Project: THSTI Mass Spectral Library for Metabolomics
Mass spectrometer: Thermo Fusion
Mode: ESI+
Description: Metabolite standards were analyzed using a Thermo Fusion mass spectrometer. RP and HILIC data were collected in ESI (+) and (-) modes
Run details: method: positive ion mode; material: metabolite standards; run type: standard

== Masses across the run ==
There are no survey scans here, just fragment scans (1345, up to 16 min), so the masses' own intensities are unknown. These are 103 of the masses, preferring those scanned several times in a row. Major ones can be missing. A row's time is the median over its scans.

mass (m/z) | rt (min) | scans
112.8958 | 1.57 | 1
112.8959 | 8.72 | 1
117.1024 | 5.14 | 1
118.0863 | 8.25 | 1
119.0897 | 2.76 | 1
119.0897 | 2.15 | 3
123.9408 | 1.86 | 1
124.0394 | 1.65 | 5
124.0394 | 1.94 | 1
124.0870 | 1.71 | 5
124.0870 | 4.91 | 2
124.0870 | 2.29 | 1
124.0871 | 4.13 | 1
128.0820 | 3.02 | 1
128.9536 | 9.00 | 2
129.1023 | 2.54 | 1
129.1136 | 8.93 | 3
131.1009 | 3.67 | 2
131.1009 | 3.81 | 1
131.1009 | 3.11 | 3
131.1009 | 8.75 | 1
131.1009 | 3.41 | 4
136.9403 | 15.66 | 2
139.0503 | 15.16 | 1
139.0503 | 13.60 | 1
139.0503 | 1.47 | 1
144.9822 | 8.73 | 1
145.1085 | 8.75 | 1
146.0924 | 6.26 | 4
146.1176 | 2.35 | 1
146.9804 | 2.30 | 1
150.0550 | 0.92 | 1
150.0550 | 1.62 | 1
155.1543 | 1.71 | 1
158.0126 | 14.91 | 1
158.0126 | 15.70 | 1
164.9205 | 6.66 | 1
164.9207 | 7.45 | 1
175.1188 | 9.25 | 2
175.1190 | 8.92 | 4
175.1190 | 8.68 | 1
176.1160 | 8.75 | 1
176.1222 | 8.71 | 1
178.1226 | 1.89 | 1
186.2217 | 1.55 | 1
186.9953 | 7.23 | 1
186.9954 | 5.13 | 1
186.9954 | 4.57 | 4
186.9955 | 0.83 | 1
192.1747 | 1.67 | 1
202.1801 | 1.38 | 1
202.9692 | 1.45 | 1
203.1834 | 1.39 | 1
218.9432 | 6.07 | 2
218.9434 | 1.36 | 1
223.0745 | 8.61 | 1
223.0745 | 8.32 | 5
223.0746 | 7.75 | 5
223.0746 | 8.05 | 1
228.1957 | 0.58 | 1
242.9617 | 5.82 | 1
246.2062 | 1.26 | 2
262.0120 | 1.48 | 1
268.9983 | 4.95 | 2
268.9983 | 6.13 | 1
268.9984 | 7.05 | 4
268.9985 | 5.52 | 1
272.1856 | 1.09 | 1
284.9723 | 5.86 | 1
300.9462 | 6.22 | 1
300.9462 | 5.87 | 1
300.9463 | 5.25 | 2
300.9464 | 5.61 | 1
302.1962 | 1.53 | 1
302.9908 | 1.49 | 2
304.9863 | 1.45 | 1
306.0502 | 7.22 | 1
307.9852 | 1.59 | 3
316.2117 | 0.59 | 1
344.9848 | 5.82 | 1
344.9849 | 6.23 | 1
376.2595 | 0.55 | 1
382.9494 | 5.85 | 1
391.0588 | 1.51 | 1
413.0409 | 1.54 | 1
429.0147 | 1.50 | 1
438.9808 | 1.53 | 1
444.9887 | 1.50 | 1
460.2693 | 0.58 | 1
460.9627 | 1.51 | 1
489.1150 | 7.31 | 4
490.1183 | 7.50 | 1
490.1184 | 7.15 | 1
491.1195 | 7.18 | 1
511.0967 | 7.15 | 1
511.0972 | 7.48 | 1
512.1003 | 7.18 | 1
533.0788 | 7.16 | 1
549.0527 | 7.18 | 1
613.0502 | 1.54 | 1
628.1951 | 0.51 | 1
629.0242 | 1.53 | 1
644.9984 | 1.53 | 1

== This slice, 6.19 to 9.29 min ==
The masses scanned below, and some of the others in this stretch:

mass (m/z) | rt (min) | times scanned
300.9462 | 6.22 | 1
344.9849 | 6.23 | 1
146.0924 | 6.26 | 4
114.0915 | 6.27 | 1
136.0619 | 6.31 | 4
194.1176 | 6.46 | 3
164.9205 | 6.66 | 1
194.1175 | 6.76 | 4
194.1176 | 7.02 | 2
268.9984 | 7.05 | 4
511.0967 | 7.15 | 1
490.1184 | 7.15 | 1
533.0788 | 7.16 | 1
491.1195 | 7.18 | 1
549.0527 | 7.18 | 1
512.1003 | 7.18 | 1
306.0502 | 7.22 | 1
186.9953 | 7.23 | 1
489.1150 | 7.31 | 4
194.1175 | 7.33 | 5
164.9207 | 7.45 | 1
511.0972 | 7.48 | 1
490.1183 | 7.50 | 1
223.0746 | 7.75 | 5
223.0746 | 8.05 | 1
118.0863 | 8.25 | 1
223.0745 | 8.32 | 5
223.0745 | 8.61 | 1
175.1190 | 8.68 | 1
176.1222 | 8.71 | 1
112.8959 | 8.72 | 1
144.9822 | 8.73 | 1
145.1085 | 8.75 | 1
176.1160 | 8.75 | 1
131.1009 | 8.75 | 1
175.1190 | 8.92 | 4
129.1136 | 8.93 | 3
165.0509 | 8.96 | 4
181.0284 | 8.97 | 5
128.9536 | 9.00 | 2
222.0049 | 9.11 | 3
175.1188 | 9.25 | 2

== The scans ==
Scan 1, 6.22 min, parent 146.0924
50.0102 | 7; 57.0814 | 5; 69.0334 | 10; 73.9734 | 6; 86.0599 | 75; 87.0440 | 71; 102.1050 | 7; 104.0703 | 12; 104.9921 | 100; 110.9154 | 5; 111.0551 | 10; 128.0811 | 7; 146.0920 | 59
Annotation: C5H12N3O2+; most likely C5H11N3O2 as [M+H]+. No structure assigned. Class: Carboxylic acids and derivatives.
Peaks: 69.0334 C4H5O+ loss of CH7N3O; 86.0599 C4H8NO+ loss of CH4N2O; 87.0440 C4H7O2+ loss of CH5N3; 104.0703 C4H10NO2+ loss of CH2N2; 111.0551 C5H7N2O+ loss of H2O + NH3; 128.0811 C5H10N3O+ loss of H2O; 146.0920 C5H12N3O2+ (precursor)
Chance of each structure for C5H11N3O2 [M+H]+: 4-guanidinobutanoic acid, NC(N)=NCCCC(=O)O: 0.20; 4-(hydrazinylmethylideneamino)butanoic acid, NN=CNCCCC(=O)O: 0.13; not listed: 0.67

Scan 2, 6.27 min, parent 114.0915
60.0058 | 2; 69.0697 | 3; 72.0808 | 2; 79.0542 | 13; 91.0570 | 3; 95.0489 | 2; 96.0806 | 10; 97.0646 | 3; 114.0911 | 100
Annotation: Composition C6H12NO+; not identified further.
Peaks: 69.0697 C5H9+ loss of CH3NO; 72.0808 C4H10N+ loss of C2H2O; 79.0542 C6H7+ loss of H2O + NH3; 96.0806 C6H10N+ loss of H2O; 97.0646 C6H9O+ loss of NH3; 114.0911 C6H12NO+ (precursor)

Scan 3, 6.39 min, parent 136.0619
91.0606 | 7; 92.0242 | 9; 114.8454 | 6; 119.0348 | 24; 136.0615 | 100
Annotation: Composition C5H6N5+; not identified further. Class: Imidazopyrimidines.
Peaks: 92.0242 C4H2N3+ loss of CH4N2; 119.0348 C5H3N4+ loss of NH3; 136.0615 C5H6N5+ (precursor)

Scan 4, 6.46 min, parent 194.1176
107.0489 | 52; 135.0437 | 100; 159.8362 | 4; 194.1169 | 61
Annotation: Composition C11H16NO2+; not identified further.
Peaks: 107.0489 C7H7O+ loss of C4H9NO; 135.0437 C8H7O2+ loss of C3H9N; 194.1169 C11H16NO2+ (precursor)

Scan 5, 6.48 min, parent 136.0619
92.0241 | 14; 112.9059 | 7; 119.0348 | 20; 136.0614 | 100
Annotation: Composition C5H6N5+; not identified further.
Peaks: 92.0241 C4H2N3+ loss of CH4N2; 119.0348 C5H3N4+ loss of NH3; 136.0614 C5H6N5+ (precursor)

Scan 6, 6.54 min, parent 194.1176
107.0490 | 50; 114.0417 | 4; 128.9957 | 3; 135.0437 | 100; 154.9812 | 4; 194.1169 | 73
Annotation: Composition C11H16NO2+; not identified further.
Peaks: 107.0490 C7H7O+ loss of C4H9NO; 135.0437 C8H7O2+ loss of C3H9N; 194.1169 C11H16NO2+ (precursor)

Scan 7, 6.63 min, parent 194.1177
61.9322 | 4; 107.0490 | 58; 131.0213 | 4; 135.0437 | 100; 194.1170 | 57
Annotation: Composition C11H16NO2+; not identified further.
Peaks: 107.0490 C7H7O+ loss of C4H9NO; 135.0437 C8H7O2+ loss of C3H9N; 194.1170 C11H16NO2+ (precursor)

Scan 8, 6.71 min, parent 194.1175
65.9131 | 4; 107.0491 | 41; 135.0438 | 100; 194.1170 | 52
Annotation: Composition C11H16NO2+; not identified further.
Peaks: 107.0491 C7H7O+ loss of C4H9NO; 135.0438 C8H7O2+ loss of C3H9N; 194.1170 C11H16NO2+ (precursor)

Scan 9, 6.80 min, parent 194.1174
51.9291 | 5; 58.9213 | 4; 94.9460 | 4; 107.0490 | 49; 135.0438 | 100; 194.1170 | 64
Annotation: Composition C11H16NO2+; not identified further.
Peaks: 107.0490 C7H7O+ loss of C4H9NO; 135.0438 C8H7O2+ loss of C3H9N; 194.1170 C11H16NO2+ (precursor)

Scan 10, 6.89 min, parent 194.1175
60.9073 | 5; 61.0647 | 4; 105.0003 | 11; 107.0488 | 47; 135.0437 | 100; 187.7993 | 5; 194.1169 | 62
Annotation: Composition C11H16NO2+; not identified further.
Peaks: 61.0647 C3H9O+; 107.0488 C7H7O+ loss of C4H9NO; 135.0437 C8H7O2+ loss of C3H9N; 194.1169 C11H16NO2+ (precursor)

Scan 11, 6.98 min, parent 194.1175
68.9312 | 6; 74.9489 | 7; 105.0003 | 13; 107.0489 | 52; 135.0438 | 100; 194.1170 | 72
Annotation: Composition C11H16NO2+; not identified further.
Peaks: 107.0489 C7H7O+ loss of C4H9NO; 135.0438 C8H7O2+ loss of C3H9N; 194.1170 C11H16NO2+ (precursor)

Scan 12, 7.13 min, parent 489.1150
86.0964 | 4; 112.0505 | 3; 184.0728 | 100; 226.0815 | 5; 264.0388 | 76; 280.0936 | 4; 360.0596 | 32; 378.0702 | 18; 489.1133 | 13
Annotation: [M]+, C14H27N4O11P2, C[N+](C)(C)CCOP(=O)(O)OP(=O)(O)OCC1OC(n2ccc(N)nc2=O)C(O)C1O, Citicoline [level 2] Regioisomers cannot be ruled out by MS2. (Nucleosides, nucleotides, and analogues / Pyrimidine nucleotides).
Peaks: 86.0964 C5H12N+; 112.0505 C4H6N3O+ from *n1ccc(N)nc1=O; 184.0728 C5H15NO4P+ phosphocholine head group; 226.0815 C9H12N3O4+ from *CC1OC(n2ccc(N)nc2=O)C(O)C1O; 264.0388 C7H11N3O6P+; 280.0936 C12H14N3O5+; 360.0596 C12H15N3O8P+; 489.1133 C14H27N4O11P2+ (precursor)

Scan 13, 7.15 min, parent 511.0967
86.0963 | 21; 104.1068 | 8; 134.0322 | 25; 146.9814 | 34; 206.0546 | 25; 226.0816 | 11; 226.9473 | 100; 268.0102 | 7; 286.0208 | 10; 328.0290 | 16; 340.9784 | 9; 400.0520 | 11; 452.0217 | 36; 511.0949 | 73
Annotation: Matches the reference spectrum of Citicoline. Formula C14H26N4O11P2, ion [M+Na]+, structure C[N+](C)(C)CCOP(=O)([O-])OP(=O)(O)OCC1OC(n2ccc(N)nc2=O)C(O)C1O. Compound class: Nucleosides, nucleotides, and analogues / Pyrimidine nucleotides.
Peaks: 86.0963 C5H12N+; 104.1068 C5H14NO+ choline; 134.0322 C4H5N3NaO+; 146.9814 C2H5NaO4P+; 511.0949 C14H26N4NaO11P2+ (precursor)

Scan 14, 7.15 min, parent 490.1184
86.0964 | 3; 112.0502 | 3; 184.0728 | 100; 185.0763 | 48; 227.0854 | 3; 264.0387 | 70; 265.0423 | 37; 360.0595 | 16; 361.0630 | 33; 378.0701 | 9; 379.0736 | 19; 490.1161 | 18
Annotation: Composition C14H27N4O11P2+; not identified further. Class: Pyrimidine nucleotides. What was isolated is the M+1 isotope of that ion.

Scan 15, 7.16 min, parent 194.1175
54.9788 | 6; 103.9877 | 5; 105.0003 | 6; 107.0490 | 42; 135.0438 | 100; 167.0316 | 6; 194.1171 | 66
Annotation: Composition C11H16NO2+; not identified further.
Peaks: 107.0490 C7H7O+ loss of C4H9NO; 135.0438 C8H7O2+ loss of C3H9N; 194.1171 C11H16NO2+ (precursor)

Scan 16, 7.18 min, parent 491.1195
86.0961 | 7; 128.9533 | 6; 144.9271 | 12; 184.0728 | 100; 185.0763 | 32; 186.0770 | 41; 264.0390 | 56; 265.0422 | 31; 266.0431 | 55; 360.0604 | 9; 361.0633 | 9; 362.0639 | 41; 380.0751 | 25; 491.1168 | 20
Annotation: By mass alone: 86.0961 C5H12N+.

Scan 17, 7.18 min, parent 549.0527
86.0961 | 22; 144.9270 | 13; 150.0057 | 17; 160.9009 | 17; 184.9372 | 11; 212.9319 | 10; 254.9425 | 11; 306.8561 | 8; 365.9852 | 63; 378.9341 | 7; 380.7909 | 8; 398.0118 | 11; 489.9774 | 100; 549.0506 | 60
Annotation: Composition C14H25KN4NaO11P2+; not identified further. Another ion of the same compound would help confirm this.

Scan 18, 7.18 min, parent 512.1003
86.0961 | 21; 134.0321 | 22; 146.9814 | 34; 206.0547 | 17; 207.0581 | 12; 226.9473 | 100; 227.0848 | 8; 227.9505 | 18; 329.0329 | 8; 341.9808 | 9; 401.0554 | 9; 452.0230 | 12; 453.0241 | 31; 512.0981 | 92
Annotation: [M+Na]+ of C14H26N4O11P2; best candidate, uncertain: Citicoline, C[N+](C)(C)CCOP(=O)(O)OP(=O)([O-])OCC1OC(n2ccc(N)nc2=O)C(O)C1O. Class: Pyrimidine nucleotides. What was isolated is the M+1 isotope of that ion.

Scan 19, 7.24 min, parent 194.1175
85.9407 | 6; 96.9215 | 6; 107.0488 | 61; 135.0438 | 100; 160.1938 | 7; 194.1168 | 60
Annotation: Composition C11H16NO2+; not identified further.
Peaks: 107.0488 C7H7O+ loss of C4H9NO; 135.0438 C8H7O2+ loss of C3H9N; 194.1168 C11H16NO2+ (precursor)

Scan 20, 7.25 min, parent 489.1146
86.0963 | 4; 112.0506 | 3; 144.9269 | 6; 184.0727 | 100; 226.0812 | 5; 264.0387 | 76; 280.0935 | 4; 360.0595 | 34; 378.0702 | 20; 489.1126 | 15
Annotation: [M]+, C14H27N4O11P2, C[N+](C)(C)CCOP(=O)(O)OP(=O)(O)OCC1OC(n2ccc(N)nc2=O)C(O)C1O, Citicoline [level 2]. Belongs to Pyrimidine nucleotides.
Peaks: 86.0963 C5H12N+; 112.0506 C4H6N3O+ from *n1ccc(N)nc1=O; 264.0387 C7H11N3O6P+; 280.0935 C12H14N3O5+; 360.0595 C12H15N3O8P+; 489.1126 C14H27N4O11P2+ (precursor)

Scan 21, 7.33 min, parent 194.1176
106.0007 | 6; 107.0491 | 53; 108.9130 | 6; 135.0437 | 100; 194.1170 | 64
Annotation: Composition C11H16NO2+; not identified further.
Peaks: 107.0491 C7H7O+ loss of C4H9NO; 135.0437 C8H7O2+ loss of C3H9N; 194.1170 C11H16NO2+ (precursor)

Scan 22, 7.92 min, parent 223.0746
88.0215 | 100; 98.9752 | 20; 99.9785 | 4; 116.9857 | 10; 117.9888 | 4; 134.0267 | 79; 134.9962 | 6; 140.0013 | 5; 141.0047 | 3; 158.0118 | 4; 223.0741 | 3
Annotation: Likely Cystathionine, NC(CCSCC(N)C(=O)O)C(=O)O (C7H14N2O4S, [M+H]+). Class: Carboxylic acids and derivatives.
Peaks: 88.0215 C3H6NS+; 98.9752 H3O4S+; 134.0267 C4H8NO2S+ loss of C3H7NO2; 140.0013 C2H6NO4S+ loss of C5H9N; 223.0741 C7H15N2O4S+ (precursor)
Chance of each structure for C7H14N2O4S [M+H]+: Cystathionine, NC(CCSCC(N)C(=O)O)C(=O)O: 0.87; NC(C=O)CSC(O)CC(N)C(=O)O: 0.03; not listed: 0.10

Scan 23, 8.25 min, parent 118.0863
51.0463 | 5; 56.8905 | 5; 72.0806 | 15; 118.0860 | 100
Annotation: Composition C5H12NO2+; not identified further. Class: Carboxylic acids and derivatives.
Peaks: 72.0806 C4H10N+ loss of CH2O2; 118.0860 C5H12NO2+ (precursor)

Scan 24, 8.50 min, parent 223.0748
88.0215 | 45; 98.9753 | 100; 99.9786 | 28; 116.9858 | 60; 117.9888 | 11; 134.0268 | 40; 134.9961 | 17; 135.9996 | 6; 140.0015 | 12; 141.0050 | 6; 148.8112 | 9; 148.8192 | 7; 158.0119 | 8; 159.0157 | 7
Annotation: [M+H]+ of C7H14N2O4S: Cystathionine, NC(CCSCC(N)C(=O)O)C(=O)O. Class: Carboxylic acids and derivatives.
Peaks: 88.0215 C3H6NS+; 98.9753 H3O4S+; 134.0268 C4H8NO2S+ loss of C3H7NO2; 140.0015 C2H6NO4S+ loss of C5H9N
Chance of each structure for C7H14N2O4S [M+H]+: Cystathionine, NC(CCSCC(N)C(=O)O)C(=O)O: 0.95; not listed: 0.05

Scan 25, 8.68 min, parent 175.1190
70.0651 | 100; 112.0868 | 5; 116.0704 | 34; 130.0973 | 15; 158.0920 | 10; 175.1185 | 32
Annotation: Likely Arginine, NC(N)=NCCCC(N)C(=O)O (C6H14N4O2, [M+H]+). Class: Carboxylic acids and derivatives.
Peaks: 70.0651 C4H8N+; 112.0868 C5H10N3+ loss of CH5NO2; 116.0704 C5H10NO2+ from *CCCC(N)C(=O)O; 130.0973 C5H12N3O+ loss of CH3NO; 158.0920 C6H12N3O2+ loss of NH3; 175.1185 C6H15N4O2+ (precursor)
Chance of each structure for C6H14N4O2 [M+H]+: Arginine, NC(N)=NCCCC(N)C(=O)O: 0.85; not listed: 0.15

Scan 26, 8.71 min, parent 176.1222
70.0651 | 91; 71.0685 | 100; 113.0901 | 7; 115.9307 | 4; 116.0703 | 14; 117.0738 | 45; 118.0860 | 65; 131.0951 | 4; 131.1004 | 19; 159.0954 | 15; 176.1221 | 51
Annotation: Composition C6H15N4O2+; not identified further. What was isolated is the M+1 isotope of that ion.

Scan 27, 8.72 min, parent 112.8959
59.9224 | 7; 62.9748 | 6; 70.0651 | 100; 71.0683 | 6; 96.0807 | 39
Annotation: No confident match or formula.

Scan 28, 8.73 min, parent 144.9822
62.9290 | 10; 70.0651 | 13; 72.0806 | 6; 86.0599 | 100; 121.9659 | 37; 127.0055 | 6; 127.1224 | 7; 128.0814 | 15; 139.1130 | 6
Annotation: Unknown.

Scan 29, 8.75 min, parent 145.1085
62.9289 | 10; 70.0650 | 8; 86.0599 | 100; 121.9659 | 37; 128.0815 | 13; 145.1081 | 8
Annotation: Likely 4-guanidinobutanamide, NC(=O)CCCN=C(N)N (C5H12N4O, [M+H]+). Class: Carboxylic acids and derivatives.
Peaks: 70.0650 C4H8N+ loss of CH5N3O; 86.0599 C4H8NO+ from *CCCC(N)=O; 128.0815 C5H10N3O+ loss of NH3; 145.1081 C5H13N4O+ (precursor)
Chance of each structure for C5H12N4O [M+H]+: 4-guanidinobutanamide, NC(=O)CCCN=C(N)N: 0.82; 4-(hydrazinylmethylideneamino)butanamide, NN=CNCCCC(N)=O: 0.04; not listed: 0.14

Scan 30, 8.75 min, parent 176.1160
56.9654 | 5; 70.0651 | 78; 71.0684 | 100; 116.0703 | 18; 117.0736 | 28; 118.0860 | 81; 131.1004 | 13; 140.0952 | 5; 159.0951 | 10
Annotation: By mass alone: 118.0860 C5H12NO2+, 116.0703 C5H10NO2+, 70.0651 C4H8N+. Commonly read as 70.0651 (proline immonium), though other structures fit.

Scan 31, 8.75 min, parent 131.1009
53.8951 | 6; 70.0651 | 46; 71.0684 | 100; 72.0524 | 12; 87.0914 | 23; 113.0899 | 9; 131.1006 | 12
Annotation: Composition C5H12N3O+; not identified further. What was isolated is the M+1 isotope of that ion.

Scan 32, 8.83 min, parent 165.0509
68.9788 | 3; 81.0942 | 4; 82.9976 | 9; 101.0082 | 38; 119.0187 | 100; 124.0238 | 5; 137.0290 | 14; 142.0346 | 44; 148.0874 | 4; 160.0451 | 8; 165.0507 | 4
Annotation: Reads as magnesium adduct ion (MgC6H9N2O2+).

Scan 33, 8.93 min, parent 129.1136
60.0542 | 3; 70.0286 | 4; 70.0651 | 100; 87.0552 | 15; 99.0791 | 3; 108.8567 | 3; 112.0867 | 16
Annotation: C5H13N4+; most likely C5H12N4 as [M+H]+. No structure assigned.
Peaks: 70.0651 C4H8N+ loss of CH5N3; 112.0867 C5H10N3+ loss of NH3
Chance of each structure for C5H12N4 [M+H]+: N=CCCCNC(=N)N (in silico): 0.15; not listed: 0.85

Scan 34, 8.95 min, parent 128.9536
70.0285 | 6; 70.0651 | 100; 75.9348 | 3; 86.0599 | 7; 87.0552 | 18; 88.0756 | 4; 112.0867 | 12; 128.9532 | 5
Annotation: Unassigned.

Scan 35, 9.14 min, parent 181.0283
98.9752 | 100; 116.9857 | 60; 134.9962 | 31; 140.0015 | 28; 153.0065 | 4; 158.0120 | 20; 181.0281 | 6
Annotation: Reads as calcium adduct ion (CaC6H9N2O2+).

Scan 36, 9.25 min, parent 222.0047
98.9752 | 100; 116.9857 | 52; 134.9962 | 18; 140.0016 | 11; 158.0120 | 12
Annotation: Reads as calcium adduct ion (CaC5H10O7+).

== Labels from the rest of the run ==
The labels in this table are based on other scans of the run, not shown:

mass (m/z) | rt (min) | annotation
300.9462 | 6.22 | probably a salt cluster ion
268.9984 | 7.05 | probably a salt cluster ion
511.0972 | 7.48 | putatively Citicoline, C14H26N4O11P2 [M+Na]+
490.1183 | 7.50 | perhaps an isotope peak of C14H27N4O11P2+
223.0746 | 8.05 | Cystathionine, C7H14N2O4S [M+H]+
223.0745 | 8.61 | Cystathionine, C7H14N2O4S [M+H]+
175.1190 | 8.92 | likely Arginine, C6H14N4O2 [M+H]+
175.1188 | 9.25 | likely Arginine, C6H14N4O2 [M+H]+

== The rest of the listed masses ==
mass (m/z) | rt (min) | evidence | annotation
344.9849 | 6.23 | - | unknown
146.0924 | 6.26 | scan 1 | probably C5H11N3O2 [M+H]+
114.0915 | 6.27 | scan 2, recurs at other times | C6H12NO+ (perhaps background, or a peak's tail)
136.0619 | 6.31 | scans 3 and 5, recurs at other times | C5H6N5+ (perhaps background, or a peak's tail)
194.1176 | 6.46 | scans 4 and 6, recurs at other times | C11H16NO2+ (perhaps background, or a peak's tail)
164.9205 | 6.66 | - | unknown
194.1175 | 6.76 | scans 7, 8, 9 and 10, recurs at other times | C11H16NO2+ (perhaps background, or a peak's tail)
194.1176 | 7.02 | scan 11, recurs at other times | C11H16NO2+ (perhaps background, or a peak's tail)
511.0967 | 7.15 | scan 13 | putatively Citicoline, C14H26N4O11P2 [M+Na]+
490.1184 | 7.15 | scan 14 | perhaps an isotope peak of C14H27N4O11P2+
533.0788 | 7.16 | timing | probably [M+2Na-H]+ of the molecule that gives 511.0967 (putatively Citicoline)
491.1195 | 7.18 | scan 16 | unknown
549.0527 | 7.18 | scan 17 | probably C14H25KN4NaO11P2+
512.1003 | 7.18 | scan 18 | perhaps an isotope peak of C14H26N4NaO11P2+
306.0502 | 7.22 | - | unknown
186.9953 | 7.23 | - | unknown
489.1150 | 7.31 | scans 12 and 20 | putatively Citicoline, C14H27N4O11P2 [M]+
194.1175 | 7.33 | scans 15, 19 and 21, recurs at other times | C11H16NO2+ (perhaps background, or a peak's tail)
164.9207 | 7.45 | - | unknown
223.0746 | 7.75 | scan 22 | likely Cystathionine, C7H14N2O4S [M+H]+
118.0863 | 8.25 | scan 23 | C5H12NO2+
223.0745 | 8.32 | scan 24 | Cystathionine, C7H14N2O4S [M+H]+
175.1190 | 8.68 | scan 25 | likely Arginine, C6H14N4O2 [M+H]+
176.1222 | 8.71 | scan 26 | perhaps an isotope peak of C6H15N4O2+
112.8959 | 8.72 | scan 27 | unknown
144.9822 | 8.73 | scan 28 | unknown
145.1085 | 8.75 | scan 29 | likely 4-guanidinobutanamide, C5H12N4O [M+H]+
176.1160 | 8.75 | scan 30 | unknown
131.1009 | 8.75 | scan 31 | perhaps an isotope peak of C5H12N3O+
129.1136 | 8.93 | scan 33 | probably C5H12N4 [M+H]+
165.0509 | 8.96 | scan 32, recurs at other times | probably a magnesium adduct ion (perhaps background, or a peak's tail)
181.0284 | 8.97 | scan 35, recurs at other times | probably a calcium adduct ion (perhaps background, or a peak's tail)
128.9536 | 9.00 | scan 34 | unknown
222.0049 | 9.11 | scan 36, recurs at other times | probably a calcium adduct ion (perhaps background, or a peak's tail)

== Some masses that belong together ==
- At 7.15 min, 2 masses probably come from one molecule, putatively Citicoline (C14H26N4O11P2): 511.0967 [M+Na]+ and 533.0788 [M+2Na-H]+.